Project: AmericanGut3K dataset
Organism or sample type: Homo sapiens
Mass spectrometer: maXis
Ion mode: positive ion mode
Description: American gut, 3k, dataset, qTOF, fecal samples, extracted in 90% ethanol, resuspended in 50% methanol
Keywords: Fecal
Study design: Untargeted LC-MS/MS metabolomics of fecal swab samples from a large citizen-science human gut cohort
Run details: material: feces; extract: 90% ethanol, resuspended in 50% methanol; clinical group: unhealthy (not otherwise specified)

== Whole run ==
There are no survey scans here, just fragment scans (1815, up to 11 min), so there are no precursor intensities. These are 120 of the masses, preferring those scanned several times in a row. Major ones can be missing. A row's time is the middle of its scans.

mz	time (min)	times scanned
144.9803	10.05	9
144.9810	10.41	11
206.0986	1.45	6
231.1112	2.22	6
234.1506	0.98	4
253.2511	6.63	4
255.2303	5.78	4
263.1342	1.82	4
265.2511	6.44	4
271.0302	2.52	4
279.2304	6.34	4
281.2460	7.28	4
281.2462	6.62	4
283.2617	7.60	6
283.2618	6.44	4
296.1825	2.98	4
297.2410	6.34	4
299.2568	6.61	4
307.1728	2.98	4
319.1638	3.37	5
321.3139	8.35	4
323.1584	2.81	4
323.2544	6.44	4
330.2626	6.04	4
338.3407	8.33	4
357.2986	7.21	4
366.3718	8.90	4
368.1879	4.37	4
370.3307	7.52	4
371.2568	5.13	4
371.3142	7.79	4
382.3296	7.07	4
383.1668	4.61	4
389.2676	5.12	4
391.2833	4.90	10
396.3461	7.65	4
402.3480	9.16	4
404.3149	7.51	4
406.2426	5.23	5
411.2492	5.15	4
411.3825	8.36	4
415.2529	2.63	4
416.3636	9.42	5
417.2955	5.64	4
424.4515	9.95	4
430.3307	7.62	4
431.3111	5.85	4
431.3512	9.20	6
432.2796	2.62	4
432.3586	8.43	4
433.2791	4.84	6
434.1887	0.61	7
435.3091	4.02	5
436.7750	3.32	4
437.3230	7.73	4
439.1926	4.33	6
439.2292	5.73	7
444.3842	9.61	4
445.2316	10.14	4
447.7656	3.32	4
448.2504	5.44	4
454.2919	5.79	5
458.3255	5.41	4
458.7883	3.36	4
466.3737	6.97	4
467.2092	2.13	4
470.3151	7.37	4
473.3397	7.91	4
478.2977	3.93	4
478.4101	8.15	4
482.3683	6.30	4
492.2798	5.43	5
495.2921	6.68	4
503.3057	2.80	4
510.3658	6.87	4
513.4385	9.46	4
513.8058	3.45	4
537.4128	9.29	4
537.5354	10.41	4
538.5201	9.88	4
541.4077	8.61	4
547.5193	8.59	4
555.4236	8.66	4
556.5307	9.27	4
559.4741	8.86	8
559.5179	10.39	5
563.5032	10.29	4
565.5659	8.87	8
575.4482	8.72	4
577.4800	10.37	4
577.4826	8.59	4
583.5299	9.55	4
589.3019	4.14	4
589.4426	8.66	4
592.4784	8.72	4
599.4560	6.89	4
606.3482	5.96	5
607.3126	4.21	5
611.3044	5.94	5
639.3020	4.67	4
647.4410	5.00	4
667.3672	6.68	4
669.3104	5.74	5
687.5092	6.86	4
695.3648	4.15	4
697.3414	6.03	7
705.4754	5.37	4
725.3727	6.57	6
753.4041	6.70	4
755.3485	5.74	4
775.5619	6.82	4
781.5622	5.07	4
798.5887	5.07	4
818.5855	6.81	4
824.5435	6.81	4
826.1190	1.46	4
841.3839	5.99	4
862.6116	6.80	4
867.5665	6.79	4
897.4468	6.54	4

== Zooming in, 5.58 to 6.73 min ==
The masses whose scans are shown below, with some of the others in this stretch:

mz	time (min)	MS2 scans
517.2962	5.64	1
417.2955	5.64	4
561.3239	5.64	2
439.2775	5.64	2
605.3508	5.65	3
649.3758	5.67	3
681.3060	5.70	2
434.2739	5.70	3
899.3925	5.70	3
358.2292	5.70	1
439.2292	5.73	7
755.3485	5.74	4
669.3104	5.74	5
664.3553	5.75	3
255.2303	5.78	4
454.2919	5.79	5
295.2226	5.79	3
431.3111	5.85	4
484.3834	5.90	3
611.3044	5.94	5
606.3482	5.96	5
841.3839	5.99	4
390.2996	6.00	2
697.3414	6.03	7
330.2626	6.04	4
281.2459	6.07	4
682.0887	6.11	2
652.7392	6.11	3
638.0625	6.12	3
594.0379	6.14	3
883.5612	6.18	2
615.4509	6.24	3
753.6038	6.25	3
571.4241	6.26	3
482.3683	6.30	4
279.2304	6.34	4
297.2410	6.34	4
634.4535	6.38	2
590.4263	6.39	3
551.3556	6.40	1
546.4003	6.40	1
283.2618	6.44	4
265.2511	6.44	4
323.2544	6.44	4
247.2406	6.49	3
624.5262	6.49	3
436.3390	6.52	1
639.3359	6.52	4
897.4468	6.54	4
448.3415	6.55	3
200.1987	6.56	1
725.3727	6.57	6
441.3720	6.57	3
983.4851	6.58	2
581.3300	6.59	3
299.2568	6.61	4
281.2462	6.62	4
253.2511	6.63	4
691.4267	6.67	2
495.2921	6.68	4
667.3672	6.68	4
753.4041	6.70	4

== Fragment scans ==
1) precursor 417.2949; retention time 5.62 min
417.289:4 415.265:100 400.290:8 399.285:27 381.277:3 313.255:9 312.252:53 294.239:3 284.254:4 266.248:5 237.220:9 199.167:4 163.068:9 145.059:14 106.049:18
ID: C21H41N2O6+; most likely C21H40N2O6 as [M+H]+. No structure assigned. (p = 0.91).
Peak assignments:
- 106.049 = C3H8NO3+
- 145.059 = C5H9N2O3+
- 163.068 = C5H11N2O4+
- 199.167 = C12H23O2+
- 237.220 = C16H29O+
- 266.248 = C17H32NO+
- 312.252 = C18H34NO3+
- 399.285 = C21H39N2O5+ loss of H2O
- 417.289 = C21H41N2O6+ (precursor)
Ranked candidates for C21H40N2O6 [M+H]+:
- CCCCCCCCCCCCCC(O)CC(=O)NCC(=O)NC(CO)C(=O)O (in silico) (0.17)
- CC(C)CCCCCCCCCCC(O)CC(=O)NCC(=O)NC(CO)C(=O)O (in silico) (0.04)
- none of these (0.79)

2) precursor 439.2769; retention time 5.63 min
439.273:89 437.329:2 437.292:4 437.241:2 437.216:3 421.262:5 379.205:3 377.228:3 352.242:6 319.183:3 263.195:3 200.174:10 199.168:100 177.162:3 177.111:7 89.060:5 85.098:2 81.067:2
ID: Comes out with scan 1, and together they fit one molecule, C21H40N2O6, as [M+H]+ there and [M+Na]+ here. So this ion is probably C21H40N2NaO6+.
Peak assignments:
- 199.168 = C12H23O2+
- 421.262 = C21H38N2NaO5+ loss of H2O
- 439.273 = C21H40N2NaO6+ (precursor)

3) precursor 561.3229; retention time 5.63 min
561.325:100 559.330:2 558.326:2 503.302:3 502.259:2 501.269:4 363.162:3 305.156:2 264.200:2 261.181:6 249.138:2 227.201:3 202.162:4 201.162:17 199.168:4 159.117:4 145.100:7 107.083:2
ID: Tentatively CCCCCCCCCC(=O)OCCOCCOCCOCCOCCOCCOCCOCC(=O)O (C26H50O11, [M+Na]+). A better scan would help confirm this. (p = 0.69).
Peak assignments:
- 145.100 = C11H13+
- 159.117 = C12H15+
- 199.168 = C12H23O2+
- 201.162 = C15H21+
- 561.325 = C26H50NaO11+ (precursor)
Ranked candidates for C26H50O11 [M+Na]+:
- CCCCCCCCCC(=O)OCCOCCOCCOCCOCCOCCOCCOCC(=O)O (0.69)
- none of these (0.31)

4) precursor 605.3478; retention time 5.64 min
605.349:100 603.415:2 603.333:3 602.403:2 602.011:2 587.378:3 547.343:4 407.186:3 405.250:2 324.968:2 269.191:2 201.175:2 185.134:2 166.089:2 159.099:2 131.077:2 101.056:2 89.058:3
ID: Composition C28H54NaO12+; not identified further. A better scan would help confirm this.

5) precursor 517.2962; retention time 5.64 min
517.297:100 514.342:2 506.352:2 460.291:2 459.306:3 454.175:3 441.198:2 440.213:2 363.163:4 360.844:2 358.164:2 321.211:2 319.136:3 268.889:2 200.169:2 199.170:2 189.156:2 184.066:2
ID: Composition C24H46NaO10+; not identified further. A better scan would help confirm this.

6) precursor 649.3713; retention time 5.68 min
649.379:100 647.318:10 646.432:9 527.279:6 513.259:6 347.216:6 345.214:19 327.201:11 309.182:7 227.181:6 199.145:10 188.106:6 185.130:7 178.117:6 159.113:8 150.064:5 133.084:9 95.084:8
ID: Unknown.

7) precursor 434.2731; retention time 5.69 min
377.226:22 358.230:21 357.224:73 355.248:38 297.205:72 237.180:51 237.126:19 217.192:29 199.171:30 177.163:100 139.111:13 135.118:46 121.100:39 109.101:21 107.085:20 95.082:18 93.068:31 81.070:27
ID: Ion formula probably C21H40NO8+. (p = 0.62).
Peak assignments:
- 81.070 = C6H9+
- 93.068 = C7H9+
- 107.085 = C8H11+
- 109.101 = C8H13+
- 121.100 = C9H13+
- 139.111 = C9H15O+
- 177.163 = C13H21+
- 217.192 = C16H25+
- 237.126 = C17H17O+
- 237.180 = C15H25O2+
- 297.205 = C17H29O4+
- 355.248 = C20H35O5+ loss of CH5NO3
- 357.224 = C19H33O6+ loss of C2H7NO2

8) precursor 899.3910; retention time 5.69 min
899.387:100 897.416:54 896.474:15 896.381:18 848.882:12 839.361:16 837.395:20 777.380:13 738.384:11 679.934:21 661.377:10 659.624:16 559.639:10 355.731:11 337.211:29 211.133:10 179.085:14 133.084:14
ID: Ion formula probably C41H64NaO20+. A better scan would help confirm this.

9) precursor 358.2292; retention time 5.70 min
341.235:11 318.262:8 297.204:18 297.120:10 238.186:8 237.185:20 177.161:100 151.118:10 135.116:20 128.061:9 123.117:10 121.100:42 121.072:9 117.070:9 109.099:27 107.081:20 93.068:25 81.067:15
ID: Low-mass fragments fit 135.116 C10H15+, 123.117 C9H15+.

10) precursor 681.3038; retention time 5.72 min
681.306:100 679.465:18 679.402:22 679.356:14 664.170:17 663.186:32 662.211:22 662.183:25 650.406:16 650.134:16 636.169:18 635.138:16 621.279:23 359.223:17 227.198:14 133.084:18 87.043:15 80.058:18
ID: Ion formula probably C32H50NaO14+. A better scan would help confirm this.

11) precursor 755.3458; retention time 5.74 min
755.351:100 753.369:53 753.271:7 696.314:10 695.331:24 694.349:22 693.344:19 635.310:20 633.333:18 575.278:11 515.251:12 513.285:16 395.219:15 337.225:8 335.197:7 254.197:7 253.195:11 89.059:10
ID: Losses from the precursor: C6H12O6 to 575.278. Low-mass fragments fit 89.059 C4H9O2+. Commonly read as 89.059 (polyethylene glycol unit), though other structures fit.

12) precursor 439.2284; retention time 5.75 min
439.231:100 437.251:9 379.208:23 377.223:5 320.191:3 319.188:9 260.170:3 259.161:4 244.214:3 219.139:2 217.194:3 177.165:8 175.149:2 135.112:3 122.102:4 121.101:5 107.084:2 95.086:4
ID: Composition C21H36NaO8+; not identified further. A better scan would help confirm this. (p = 0.92).
Peak assignments:
- 95.086 = C7H11+
- 107.084 = C8H11+
- 121.101 = C9H13+
- 217.194 = C16H25+
- 377.223 = C20H34NaO5+ loss of CH2O3
- 439.231 = C21H36NaO8+ (precursor)

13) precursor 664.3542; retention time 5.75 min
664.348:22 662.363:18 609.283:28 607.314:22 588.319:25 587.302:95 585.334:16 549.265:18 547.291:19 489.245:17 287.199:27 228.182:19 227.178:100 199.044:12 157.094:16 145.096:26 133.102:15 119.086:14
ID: Ion formula probably C31H54NO14+. This ion alone may not settle the call. (p = 0.77).
Peak assignments:
- 119.086 = C9H11+
- 199.044 = C5H11O8+
- 227.178 = C17H23+
- 287.199 = C19H27O2+
- 489.245 = C20H41O13+
- 547.291 = C23H47O14+
- 549.265 = C29H41O10+
- 587.302 = C29H47O12+ loss of C2H7NO2
- 588.319 = C25H50NO14+ loss of C6H4
- 664.348 = C31H54NO14+ (precursor)

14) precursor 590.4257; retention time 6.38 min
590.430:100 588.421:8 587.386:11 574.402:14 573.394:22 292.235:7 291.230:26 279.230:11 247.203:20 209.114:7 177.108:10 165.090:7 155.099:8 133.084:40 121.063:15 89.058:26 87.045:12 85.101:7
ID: Losses from the precursor: NH3 to 573.394. Low-mass fragments fit 89.058 C4H9O2+, 87.045 C4H7O2+, 85.101 C6H13+. Commonly read as 89.058 (polyethylene glycol unit), though other structures fit. Candidate ion formulas, none certain: C31H60NO9+, score 0.32.

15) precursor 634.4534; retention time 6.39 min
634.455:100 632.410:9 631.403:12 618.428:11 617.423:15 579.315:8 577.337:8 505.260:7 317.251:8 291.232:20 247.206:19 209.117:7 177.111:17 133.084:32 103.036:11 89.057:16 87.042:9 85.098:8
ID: Losses from the precursor: NH3 to 617.423. Low-mass fragments fit 103.036 C4H7O3+, 89.057 C4H9O2+, 87.042 C4H7O2+, 85.098 C6H13+. Commonly read as 89.057 (polyethylene glycol unit), though other structures fit. Candidate ion formulas, none certain: C33H64NO10+, score 0.09. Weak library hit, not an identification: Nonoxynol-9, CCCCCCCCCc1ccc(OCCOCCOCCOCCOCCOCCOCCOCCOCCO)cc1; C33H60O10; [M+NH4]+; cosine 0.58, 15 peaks.

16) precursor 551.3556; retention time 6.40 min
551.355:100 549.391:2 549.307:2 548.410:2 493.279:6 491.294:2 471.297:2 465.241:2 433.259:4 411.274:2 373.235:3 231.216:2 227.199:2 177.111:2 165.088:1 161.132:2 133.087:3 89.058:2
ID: Ion formula probably C29H52NaO8+. This ion alone may not settle the call.

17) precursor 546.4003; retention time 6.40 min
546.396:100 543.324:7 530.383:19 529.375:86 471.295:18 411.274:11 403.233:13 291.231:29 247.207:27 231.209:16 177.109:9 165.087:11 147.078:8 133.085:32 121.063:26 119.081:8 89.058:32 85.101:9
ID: C29H56NO8+; most likely C29H52O8 as [M+NH4]+. No structure assigned. (p = 0.74). Class: Phenol ethers.
Peak assignments:
- 85.101 = C6H13+
- 121.063 = C8H9O+
- 147.078 = C10H11O+
- 177.109 = C8H17O4+
- 231.209 = C17H27+
- 291.231 = C19H31O2+
- 403.233 = C20H35O8+
- 546.396 = C29H56NO8+ (precursor)
Ranked candidates for C29H52O8 [M+NH4]+:
- CCCCCCCCCc1ccc(OCCOCCOCCOCCOCCOCCOCCO)cc1 (0.43)
- CCCCCCCCCc1ccccc1OCCOCCOCCOCCOCCOCCOCCO (0.05)
- none of these (0.52)

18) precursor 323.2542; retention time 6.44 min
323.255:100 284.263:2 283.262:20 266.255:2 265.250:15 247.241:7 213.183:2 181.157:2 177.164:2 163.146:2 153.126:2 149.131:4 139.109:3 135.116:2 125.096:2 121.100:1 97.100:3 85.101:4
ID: Ion formula probably C18H36NaO3+. (p = 0.85).
Peak assignments:
- 85.101 = C6H13+
- 97.100 = C7H13+
- 121.100 = C9H13+
- 125.096 = C8H13O+
- 135.116 = C10H15+
- 149.131 = C11H17+
- 153.126 = C10H17O+
- 181.157 = C12H21O+
- 213.183 = C13H25O2+
- 247.241 = C18H31+
- 283.262 = C18H35O2+ loss of HNaO
- 323.255 = C18H36NaO3+ (precursor)

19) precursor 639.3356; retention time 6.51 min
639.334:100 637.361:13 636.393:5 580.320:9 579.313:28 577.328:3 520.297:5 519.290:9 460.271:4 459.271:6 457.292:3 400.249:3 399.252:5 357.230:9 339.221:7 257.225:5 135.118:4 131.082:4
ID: Ion formula probably C31H52NaO12+. A better scan would help confirm this. (p = 0.79).
Peak assignments:
- 257.225 = C19H29+
- 399.252 = C18H39O9+
- 577.328 = C30H50NaO9+ loss of CH2O3
- 639.334 = C31H52NaO12+ (precursor)

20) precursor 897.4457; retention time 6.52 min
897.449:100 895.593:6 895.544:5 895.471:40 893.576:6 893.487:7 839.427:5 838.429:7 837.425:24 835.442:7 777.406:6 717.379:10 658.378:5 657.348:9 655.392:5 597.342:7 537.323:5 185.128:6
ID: Losses from the precursor: C2H4O2 to 837.425, C6H12O6 to 717.379.

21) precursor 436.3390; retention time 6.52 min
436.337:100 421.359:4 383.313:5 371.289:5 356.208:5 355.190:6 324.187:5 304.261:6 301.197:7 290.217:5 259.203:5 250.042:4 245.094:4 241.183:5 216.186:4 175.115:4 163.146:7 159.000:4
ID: Composition C24H47NNaO4+; not identified further. This ion alone may not settle the call.

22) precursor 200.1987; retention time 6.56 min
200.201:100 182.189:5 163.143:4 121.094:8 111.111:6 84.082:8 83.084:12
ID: Composition C12H26NO+; not identified further. A better scan would help confirm this.

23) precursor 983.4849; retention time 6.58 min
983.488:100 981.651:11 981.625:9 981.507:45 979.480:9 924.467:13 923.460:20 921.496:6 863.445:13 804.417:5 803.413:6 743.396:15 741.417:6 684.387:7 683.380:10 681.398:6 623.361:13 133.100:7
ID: Losses from the precursor: C2H4O2 to 923.460, C6H12O6 to 803.413.

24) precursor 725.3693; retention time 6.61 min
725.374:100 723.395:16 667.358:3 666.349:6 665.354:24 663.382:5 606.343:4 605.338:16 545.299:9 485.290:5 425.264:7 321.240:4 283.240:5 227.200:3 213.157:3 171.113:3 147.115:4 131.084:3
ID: Losses from the precursor: C6H12O6 to 545.299.

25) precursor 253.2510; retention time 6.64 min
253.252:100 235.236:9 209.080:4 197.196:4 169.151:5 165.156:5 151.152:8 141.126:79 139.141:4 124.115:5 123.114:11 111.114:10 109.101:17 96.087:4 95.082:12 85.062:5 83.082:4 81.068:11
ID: Composition C17H33O+; not identified further. A better scan would help confirm this. (p = 0.92).
Peak assignments:
- 81.068 = C6H9+
- 109.101 = C8H13+
- 111.114 = C8H15+
- 123.114 = C9H15+
- 141.126 = C9H17O+
- 253.252 = C17H33O+ (precursor)

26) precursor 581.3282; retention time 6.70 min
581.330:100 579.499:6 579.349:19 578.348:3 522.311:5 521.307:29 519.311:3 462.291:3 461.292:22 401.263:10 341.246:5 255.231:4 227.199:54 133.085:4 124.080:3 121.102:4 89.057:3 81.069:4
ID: Ion formula probably C31H49O10+. A better scan would help confirm this. (p = 0.70).
Peak assignments:
- 81.069 = C6H9+
- 133.085 = C6H13O3+
- 227.199 = C14H27O2+
- 255.231 = C16H31O2+
- 341.246 = C23H33O2+
- 401.263 = C25H37O4+
- 521.307 = C29H45O8+ loss of C2H4O2
- 581.330 = C31H49O10+ (precursor)

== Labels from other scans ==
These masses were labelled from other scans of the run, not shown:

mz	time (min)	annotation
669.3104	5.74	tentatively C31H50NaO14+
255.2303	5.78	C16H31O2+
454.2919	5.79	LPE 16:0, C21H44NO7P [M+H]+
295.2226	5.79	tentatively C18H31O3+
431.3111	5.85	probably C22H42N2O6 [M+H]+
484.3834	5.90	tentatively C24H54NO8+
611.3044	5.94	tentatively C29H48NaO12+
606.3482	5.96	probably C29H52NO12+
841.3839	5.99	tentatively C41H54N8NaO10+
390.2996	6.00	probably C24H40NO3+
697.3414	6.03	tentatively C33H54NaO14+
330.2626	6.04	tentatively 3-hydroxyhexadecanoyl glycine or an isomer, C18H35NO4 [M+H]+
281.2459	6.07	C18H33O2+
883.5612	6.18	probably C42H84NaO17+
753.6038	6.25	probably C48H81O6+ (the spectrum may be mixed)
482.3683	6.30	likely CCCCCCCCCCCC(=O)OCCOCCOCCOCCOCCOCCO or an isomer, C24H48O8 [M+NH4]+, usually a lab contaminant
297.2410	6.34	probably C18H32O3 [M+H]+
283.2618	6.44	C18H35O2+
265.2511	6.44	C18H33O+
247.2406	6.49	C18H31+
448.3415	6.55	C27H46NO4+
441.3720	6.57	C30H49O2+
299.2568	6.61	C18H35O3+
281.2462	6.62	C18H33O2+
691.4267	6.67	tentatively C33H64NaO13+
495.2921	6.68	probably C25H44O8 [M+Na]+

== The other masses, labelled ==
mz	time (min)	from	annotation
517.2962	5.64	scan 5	probably C24H46NaO10+
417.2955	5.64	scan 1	probably C21H40N2O6 [M+H]+
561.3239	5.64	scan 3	tentatively CCCCCCCCCC(=O)OCCOCCOCCOCCOCCOCCOCCOCC(=O)O, C26H50O11 [M+Na]+, usually a lab contaminant
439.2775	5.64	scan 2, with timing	probably [M+Na]+ of the molecule that gives 417.2955 (C21H40N2O6)
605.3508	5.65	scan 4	probably C28H54NaO12+
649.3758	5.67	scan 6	unlabelled
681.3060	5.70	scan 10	tentatively C32H50NaO14+
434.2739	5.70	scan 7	tentatively C21H40NO8+
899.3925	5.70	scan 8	tentatively C41H64NaO20+
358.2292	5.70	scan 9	unlabelled
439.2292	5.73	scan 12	probably C21H36NaO8+
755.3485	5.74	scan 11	unlabelled
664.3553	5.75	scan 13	tentatively C31H54NO14+
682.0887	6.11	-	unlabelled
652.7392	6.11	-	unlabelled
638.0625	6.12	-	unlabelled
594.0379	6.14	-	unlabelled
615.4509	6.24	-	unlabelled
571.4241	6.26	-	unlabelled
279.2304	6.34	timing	probably [M+H-H2O]+ of the molecule that gives 297.2410 (C18H32O3)
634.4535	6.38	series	likely an ethoxylated polymer, one of a series 44.026 Da apart in neutral mass
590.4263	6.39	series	likely an ethoxylated polymer, one of a series 44.026 Da apart in neutral mass
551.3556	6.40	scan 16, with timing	probably [M+Na]+ of the molecule that gives 546.4003 (C29H52O8), in a PEG-type series, so probably a contaminant
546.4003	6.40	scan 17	probably C29H52O8 [M+NH4]+, in a PEG-type series, so probably a contaminant
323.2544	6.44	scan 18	tentatively C18H36NaO3+
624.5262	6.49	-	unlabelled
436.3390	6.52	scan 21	probably C24H47NNaO4+
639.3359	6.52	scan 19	tentatively C31H52NaO12+
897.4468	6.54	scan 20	unlabelled
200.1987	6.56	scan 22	probably C12H26NO+
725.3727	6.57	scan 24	unlabelled
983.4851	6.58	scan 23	unlabelled
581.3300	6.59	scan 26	tentatively C31H49O10+
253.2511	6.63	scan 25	probably C17H33O+
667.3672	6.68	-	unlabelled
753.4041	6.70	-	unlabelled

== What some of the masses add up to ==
- At 5.64 min, 2 masses probably come from one molecule, C21H40N2O6: 417.2955 [M+H]+ and 439.2775 [M+Na]+.
- At 6.34 min, 2 masses probably come from one molecule, C18H32O3: 297.2410 [M+H]+ and 279.2304 [M+H-H2O]+.
- At 6.40 min, 2 masses probably come from one molecule, C29H52O8, in a PEG-type series, so probably a contaminant: 546.4003 [M+NH4]+ and 551.3556 [M+Na]+.